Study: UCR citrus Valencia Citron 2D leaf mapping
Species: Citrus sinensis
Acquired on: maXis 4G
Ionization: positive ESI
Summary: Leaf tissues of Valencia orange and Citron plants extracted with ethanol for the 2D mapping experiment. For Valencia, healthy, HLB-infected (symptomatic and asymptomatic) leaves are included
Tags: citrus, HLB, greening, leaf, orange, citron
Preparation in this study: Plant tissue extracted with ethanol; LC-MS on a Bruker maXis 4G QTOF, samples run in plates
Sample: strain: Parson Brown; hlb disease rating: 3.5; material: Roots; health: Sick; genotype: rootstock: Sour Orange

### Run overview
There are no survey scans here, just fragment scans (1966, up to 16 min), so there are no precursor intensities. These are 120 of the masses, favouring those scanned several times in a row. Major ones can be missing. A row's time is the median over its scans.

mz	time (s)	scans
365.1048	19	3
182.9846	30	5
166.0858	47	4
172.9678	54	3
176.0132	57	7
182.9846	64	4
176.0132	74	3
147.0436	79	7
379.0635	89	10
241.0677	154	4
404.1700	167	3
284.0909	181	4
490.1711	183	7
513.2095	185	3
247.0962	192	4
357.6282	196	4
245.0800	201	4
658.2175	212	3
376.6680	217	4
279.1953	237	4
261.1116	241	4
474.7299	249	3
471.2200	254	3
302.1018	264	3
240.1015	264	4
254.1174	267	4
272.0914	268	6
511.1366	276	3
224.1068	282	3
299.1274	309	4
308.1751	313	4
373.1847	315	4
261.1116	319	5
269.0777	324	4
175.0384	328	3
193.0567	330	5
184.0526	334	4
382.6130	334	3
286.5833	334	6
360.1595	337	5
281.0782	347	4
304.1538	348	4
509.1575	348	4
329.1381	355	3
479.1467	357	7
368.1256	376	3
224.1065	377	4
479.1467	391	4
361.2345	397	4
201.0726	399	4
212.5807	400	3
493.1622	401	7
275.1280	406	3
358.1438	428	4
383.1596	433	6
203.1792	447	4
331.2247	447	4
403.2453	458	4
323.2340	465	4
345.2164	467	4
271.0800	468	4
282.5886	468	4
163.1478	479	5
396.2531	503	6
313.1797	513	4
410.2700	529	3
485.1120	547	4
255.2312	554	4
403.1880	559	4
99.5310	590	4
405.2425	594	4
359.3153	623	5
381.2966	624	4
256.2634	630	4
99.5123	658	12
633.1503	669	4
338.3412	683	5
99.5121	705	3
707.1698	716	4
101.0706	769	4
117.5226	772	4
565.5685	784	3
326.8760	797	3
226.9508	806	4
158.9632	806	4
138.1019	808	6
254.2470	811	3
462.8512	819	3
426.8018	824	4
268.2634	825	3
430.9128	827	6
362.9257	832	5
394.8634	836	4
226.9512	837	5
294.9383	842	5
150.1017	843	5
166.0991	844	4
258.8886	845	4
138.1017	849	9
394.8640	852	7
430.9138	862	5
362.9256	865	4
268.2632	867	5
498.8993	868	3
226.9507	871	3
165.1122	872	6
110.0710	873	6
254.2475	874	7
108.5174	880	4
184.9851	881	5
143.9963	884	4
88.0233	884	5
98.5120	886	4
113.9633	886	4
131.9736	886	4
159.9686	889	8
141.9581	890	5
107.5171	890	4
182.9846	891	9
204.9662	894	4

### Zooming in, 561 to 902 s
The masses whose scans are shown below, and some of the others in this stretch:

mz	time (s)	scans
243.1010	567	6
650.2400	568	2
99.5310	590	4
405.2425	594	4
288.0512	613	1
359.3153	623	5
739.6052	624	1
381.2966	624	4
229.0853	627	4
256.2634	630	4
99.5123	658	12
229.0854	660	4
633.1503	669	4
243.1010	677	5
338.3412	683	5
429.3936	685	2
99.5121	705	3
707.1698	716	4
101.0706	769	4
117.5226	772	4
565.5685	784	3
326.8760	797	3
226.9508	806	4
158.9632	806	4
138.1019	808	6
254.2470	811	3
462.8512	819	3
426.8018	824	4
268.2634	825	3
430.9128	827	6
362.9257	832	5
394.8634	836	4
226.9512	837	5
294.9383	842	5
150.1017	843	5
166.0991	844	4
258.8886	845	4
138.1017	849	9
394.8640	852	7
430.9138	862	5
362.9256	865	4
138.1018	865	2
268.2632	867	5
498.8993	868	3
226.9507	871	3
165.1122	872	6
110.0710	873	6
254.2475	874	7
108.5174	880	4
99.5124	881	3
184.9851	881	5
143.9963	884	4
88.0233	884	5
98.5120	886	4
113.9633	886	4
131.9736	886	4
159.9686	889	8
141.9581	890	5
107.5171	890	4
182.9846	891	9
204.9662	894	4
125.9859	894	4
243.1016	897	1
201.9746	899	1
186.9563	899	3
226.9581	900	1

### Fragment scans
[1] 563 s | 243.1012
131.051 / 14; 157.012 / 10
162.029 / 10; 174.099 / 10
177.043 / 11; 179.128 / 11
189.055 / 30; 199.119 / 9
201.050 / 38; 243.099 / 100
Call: The ion is C15H15O3+. A better scan would help confirm this.

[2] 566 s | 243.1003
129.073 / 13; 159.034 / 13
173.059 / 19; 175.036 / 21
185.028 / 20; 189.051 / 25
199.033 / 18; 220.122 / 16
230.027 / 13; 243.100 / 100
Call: Best ion formula, uncertain: C15H15O3+. Much of the strong signal is not assigned to this ion.

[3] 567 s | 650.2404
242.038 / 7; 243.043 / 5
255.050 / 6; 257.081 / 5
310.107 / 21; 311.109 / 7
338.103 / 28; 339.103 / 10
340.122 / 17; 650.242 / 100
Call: The ion is C38H36NO9+. A better scan would help confirm this.
Peak assignments:
255.050 C11H11O7+
257.081 C15H13O4+
310.107 C18H16NO4+
338.103 C19H16NO5+
650.242 precursor

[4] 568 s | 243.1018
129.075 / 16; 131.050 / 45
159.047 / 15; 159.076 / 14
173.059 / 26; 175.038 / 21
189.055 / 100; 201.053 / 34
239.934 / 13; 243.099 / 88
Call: The ion is C15H15O3+. Class: Coumarins and derivatives.
Peak assignments:
131.050 C9H7O+
173.059 C11H9O2+ (C4H6O lost)
175.038 C10H7O3+ (C5H8 lost)
189.055 C11H9O3+ (C4H6 lost)
201.053 C12H9O3+ (C3H6 lost)
243.099 precursor
Candidates for C15H16O4 [M+H-H2O]+, with the chance of each:
Auraptenol, C=C(C)C(O)Cc1c(OC)ccc2ccc(=O)oc12: 21%
Micromarin F, COc1ccc2ccc(=O)oc2c1CC=C(C)CO: 10%
none of these: 69%

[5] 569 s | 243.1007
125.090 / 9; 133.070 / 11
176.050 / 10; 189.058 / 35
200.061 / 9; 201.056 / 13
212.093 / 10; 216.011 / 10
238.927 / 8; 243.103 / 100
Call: The ion is C15H15O3+. A better scan would help confirm this.

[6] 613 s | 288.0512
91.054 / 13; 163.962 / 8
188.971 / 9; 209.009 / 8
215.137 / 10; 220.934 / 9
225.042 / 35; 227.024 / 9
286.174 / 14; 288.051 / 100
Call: Low-mass fragments fit 91.054 C7H7+. No formula scored well. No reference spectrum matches.

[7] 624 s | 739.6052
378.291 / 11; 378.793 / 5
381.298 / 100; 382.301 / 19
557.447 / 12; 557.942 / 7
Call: The ion is C42H84NaO8+.

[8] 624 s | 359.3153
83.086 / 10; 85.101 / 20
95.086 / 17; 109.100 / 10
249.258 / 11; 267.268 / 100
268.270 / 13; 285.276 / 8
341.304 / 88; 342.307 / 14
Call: The ion is C21H43O4+. Class: Glycerolipids.
Peak assignments:
83.086 C6H11+
85.101 C6H13+
95.086 C7H11+
109.100 C8H13+
249.258 C18H33+
267.268 C18H35O+ (C3H8O3 lost)
285.276 C18H37O2+ (C3H6O2 lost)
341.304 C21H41O3+ (H2O lost)

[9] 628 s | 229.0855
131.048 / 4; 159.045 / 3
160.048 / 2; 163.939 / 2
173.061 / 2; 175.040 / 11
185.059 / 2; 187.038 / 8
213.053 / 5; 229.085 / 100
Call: The ion is C14H13O3+. Class: Coumarins and derivatives.
Peak assignments:
159.045 C10H7O2+ (C4H6O lost)
175.040 C10H7O3+ (C4H6 lost)
185.059 C12H9O2+ (C2H4O lost)
187.038 C11H7O3+ (C3H6 lost)
213.053 C13H9O3+ (CH4 lost)
229.085 precursor

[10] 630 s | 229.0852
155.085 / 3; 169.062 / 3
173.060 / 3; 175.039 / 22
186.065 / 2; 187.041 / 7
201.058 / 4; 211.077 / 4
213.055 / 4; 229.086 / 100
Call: The ion is C14H13O3+.
Peak assignments:
155.085 C12H11+ (C2H2O3 lost)
173.060 C11H9O2+ (C3H4O lost)
175.039 C10H7O3+ (C4H6 lost)
213.055 C13H9O3+ (CH4 lost)
229.086 precursor
Candidates, with the chance of each:
Seselin, CC1(C)C=Cc2c(ccc3ccc(=O)oc23)O1 as [M+H]+: 11%
Marmesin, CC(C)(O)C1Cc2cc3ccc(=O)oc3cc2O1 as [M+H-H2O]+: 6%
angenomalin, C=C(C)C1Cc2c(ccc3ccc(=O)oc23)O1 as [M+H]+: 3%
none of these: 80%

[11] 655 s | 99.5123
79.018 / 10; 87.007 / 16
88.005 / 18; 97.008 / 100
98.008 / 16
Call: No formula scored well. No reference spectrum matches.

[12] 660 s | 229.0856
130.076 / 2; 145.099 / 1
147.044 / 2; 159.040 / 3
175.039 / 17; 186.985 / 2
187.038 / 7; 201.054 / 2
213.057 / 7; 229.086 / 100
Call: The ion is C14H13O3+. Class: Coumarins and derivatives.
Peak assignments:
147.044 C9H7O2+ (C5H6O lost)
175.039 C10H7O3+ (C4H6 lost)
187.038 C11H7O3+ (C3H6 lost)
201.054 C12H9O3+ (C2H4 lost)
229.086 precursor
Candidates, with the chance of each:
Marmesin, CC(C)(O)C1Cc2cc3ccc(=O)oc3cc2O1 as [M+H-H2O]+: 7%
Aegelinol, CC1(C)Oc2cc3oc(=O)ccc3cc2CC1O as [M+H-H2O]+: 5%
2-prop-1-en-2-yl-2,3-dihydrofuro[2,3-g]chromen-6-one, C=C(C)C1Cc2cc3oc(=O)ccc3cc2O1 as [M+H]+: 4%
none of these: 84%

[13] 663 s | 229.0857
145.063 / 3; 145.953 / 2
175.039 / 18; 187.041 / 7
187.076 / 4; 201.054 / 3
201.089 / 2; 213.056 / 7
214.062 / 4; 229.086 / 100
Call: C14H13O3+; most likely C14H12O3 as [M+H]+. No structure assigned.
Peak assignments:
145.063 C10H9O+ (C4H4O2 lost)
175.039 C10H7O3+ (C4H6 lost)
187.076 C12H11O2+ (C2H2O lost)
201.054 C12H9O3+ (C2H4 lost)
201.089 C13H13O2+ (CO lost)
213.056 C13H9O3+ (CH4 lost)
229.086 precursor
Candidates for C14H12O3 [M+H]+, with the chance of each:
Seselin, CC1(C)C=Cc2c(ccc3ccc(=O)oc23)O1: 19%
Xanthyletin, CC1(C)C=Cc2cc3ccc(=O)oc3cc2O1: 11%
none of these: 70%

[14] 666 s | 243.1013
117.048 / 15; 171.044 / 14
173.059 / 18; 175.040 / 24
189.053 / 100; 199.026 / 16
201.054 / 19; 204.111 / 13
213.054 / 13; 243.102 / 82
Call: The ion is C15H15O3+. Class: Coumarins and derivatives.
Peak assignments:
171.044 C11H7O2+ (C4H8O lost)
173.059 C11H9O2+ (C4H6O lost)
175.040 C10H7O3+ (C5H8 lost)
189.053 C11H9O3+ (C4H6 lost)
201.054 C12H9O3+ (C3H6 lost)
213.054 C13H9O3+ (C2H6 lost)
243.102 precursor

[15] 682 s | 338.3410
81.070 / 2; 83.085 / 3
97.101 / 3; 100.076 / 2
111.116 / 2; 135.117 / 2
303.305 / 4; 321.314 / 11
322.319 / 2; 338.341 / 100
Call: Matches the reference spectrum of FA 22:1 amide: C22H43NO, ion [M+H]+. Double-bond position and branching are not determined.
Peak assignments:
81.070 C6H9+
83.085 C6H11+
97.101 C7H13+
100.076 C5H10NO+
111.116 C8H15+
135.117 C10H15+
303.305 C22H39+ (H2O + NH3 lost)
321.314 C22H41O+ (NH3 lost)
338.341 precursor

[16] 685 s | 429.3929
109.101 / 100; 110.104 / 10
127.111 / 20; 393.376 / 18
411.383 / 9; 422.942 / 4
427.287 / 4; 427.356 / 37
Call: The ion is C26H53O4+.
Peak assignments:
109.101 C8H13+
127.111 C8H15O+
411.383 C26H51O3+ (H2O lost)

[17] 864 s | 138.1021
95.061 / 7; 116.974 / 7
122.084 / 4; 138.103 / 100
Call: C7H12N3+; most likely C7H11N3 as [M+H]+. No structure assigned.
Peak assignments:
95.061 C5H7N2+ (C2H5N lost)
138.103 precursor
Candidates, with the chance of each:
5-methyl-3,4,6,7-tetrahydroimidazo[4,5-c]pyridine, CN1CCc2nc[nH]c2C1 as [M+H]+: 15%
4-(aziridin-1-ylmethyl)-1-methylpyrazole, Cn1cc(CN2CC2)cn1 as [M+H]+: 6%
1-(3-ethenylimidazol-1-ium-1-yl)ethanamine, C=Cn1cc[n+](C(C)N)c1 as [M]+: 4%
none of these: 75%

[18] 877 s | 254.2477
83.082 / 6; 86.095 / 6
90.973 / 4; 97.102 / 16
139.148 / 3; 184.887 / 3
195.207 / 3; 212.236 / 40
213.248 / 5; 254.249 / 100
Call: C16H32NO+; most likely C16H31NO as [M+H]+. No structure assigned.
Peak assignments:
86.095 C5H12N+
97.102 C7H13+
139.148 C10H19+
212.236 C14H30N+ (C2H2O lost)
254.249 precursor

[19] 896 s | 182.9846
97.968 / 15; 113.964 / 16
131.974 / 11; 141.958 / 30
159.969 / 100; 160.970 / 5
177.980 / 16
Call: Reads as inorganic or metal-containing ion.

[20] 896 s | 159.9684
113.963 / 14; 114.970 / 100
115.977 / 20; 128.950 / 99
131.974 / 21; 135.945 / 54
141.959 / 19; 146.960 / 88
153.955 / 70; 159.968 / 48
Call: Reads as inorganic or metal-containing ion.

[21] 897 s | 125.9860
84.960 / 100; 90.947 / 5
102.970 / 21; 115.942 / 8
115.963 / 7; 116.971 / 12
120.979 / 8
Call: Reads as inorganic or metal-containing ion.

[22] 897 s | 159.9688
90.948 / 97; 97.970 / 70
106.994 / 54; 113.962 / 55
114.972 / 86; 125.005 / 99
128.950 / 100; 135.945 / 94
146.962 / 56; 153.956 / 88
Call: Reads as inorganic or metal-containing ion.

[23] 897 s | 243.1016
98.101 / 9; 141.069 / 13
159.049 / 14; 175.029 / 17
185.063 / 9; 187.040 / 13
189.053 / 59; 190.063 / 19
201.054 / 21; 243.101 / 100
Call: The ion is C15H15O3+. Class: Coumarins and derivatives.
Peak assignments:
141.069 C11H9+
187.040 C11H7O3+ (C4H8 lost)
189.053 C11H9O3+ (C4H6 lost)
201.054 C12H9O3+ (C3H6 lost)
243.101 precursor

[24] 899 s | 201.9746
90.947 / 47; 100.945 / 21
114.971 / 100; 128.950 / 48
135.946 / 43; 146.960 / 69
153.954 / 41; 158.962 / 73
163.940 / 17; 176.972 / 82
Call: Reads as inorganic or metal-containing ion. A better scan would help confirm this.

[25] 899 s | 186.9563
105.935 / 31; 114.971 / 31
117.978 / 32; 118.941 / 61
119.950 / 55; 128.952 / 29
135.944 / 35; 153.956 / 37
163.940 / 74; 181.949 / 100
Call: Reads as inorganic or metal-containing ion.

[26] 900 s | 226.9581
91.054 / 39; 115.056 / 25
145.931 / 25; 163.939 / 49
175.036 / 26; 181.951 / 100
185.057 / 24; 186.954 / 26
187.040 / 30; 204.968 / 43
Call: No formula scored well. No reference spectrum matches.

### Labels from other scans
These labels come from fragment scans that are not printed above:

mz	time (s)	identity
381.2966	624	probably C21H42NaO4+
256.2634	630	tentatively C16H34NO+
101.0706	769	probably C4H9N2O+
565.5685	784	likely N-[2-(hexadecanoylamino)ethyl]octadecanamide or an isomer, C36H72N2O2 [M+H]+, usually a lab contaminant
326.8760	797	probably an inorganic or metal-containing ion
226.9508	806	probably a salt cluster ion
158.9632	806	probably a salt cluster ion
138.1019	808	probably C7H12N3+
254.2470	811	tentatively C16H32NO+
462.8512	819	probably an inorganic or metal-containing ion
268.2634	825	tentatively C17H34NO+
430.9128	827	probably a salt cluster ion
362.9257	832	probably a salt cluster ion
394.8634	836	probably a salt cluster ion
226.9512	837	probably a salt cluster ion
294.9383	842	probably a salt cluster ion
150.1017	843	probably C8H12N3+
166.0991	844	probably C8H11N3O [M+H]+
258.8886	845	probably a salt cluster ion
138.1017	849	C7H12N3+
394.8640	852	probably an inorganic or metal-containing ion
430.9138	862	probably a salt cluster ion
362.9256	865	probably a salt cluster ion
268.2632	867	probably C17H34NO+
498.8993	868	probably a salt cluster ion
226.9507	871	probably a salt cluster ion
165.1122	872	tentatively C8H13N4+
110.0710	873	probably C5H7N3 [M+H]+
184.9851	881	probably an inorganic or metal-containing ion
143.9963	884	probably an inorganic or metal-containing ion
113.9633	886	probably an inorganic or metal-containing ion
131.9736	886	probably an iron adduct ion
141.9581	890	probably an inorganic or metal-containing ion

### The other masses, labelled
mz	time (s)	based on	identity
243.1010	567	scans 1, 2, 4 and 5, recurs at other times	probably C15H15O3+ (perhaps background, or a peak's tail)
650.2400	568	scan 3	probably C38H36NO9+
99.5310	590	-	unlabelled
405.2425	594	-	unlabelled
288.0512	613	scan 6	unlabelled
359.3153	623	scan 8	C21H43O4+
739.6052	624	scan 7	C42H84NaO8+
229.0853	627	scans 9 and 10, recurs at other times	C14H13O3+ (perhaps background, or a peak's tail)
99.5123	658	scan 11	unlabelled
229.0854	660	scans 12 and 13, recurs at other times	probably C14H12O3 [M+H]+ (perhaps background, or a peak's tail)
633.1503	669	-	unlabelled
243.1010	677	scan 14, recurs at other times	C15H15O3+ (perhaps background, or a peak's tail)
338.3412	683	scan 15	putatively FA 22:1 amide, C22H43NO [M+H]+, usually a lab contaminant
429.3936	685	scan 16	C26H53O4+
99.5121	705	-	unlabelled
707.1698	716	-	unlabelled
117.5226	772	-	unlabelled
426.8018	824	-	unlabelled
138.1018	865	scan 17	probably C7H11N3 [M+H]+
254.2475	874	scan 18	probably C16H31NO [M+H]+
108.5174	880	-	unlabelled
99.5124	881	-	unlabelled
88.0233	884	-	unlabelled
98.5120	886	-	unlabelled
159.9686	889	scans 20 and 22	probably an inorganic or metal-containing ion
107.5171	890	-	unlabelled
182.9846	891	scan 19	probably an inorganic or metal-containing ion
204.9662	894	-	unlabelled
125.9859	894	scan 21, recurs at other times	probably an inorganic or metal-containing ion (perhaps background, or a peak's tail)
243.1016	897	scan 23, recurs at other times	C15H15O3+ (perhaps background, or a peak's tail)
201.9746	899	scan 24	probably an inorganic or metal-containing ion
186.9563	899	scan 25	probably an inorganic or metal-containing ion
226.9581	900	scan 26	unlabelled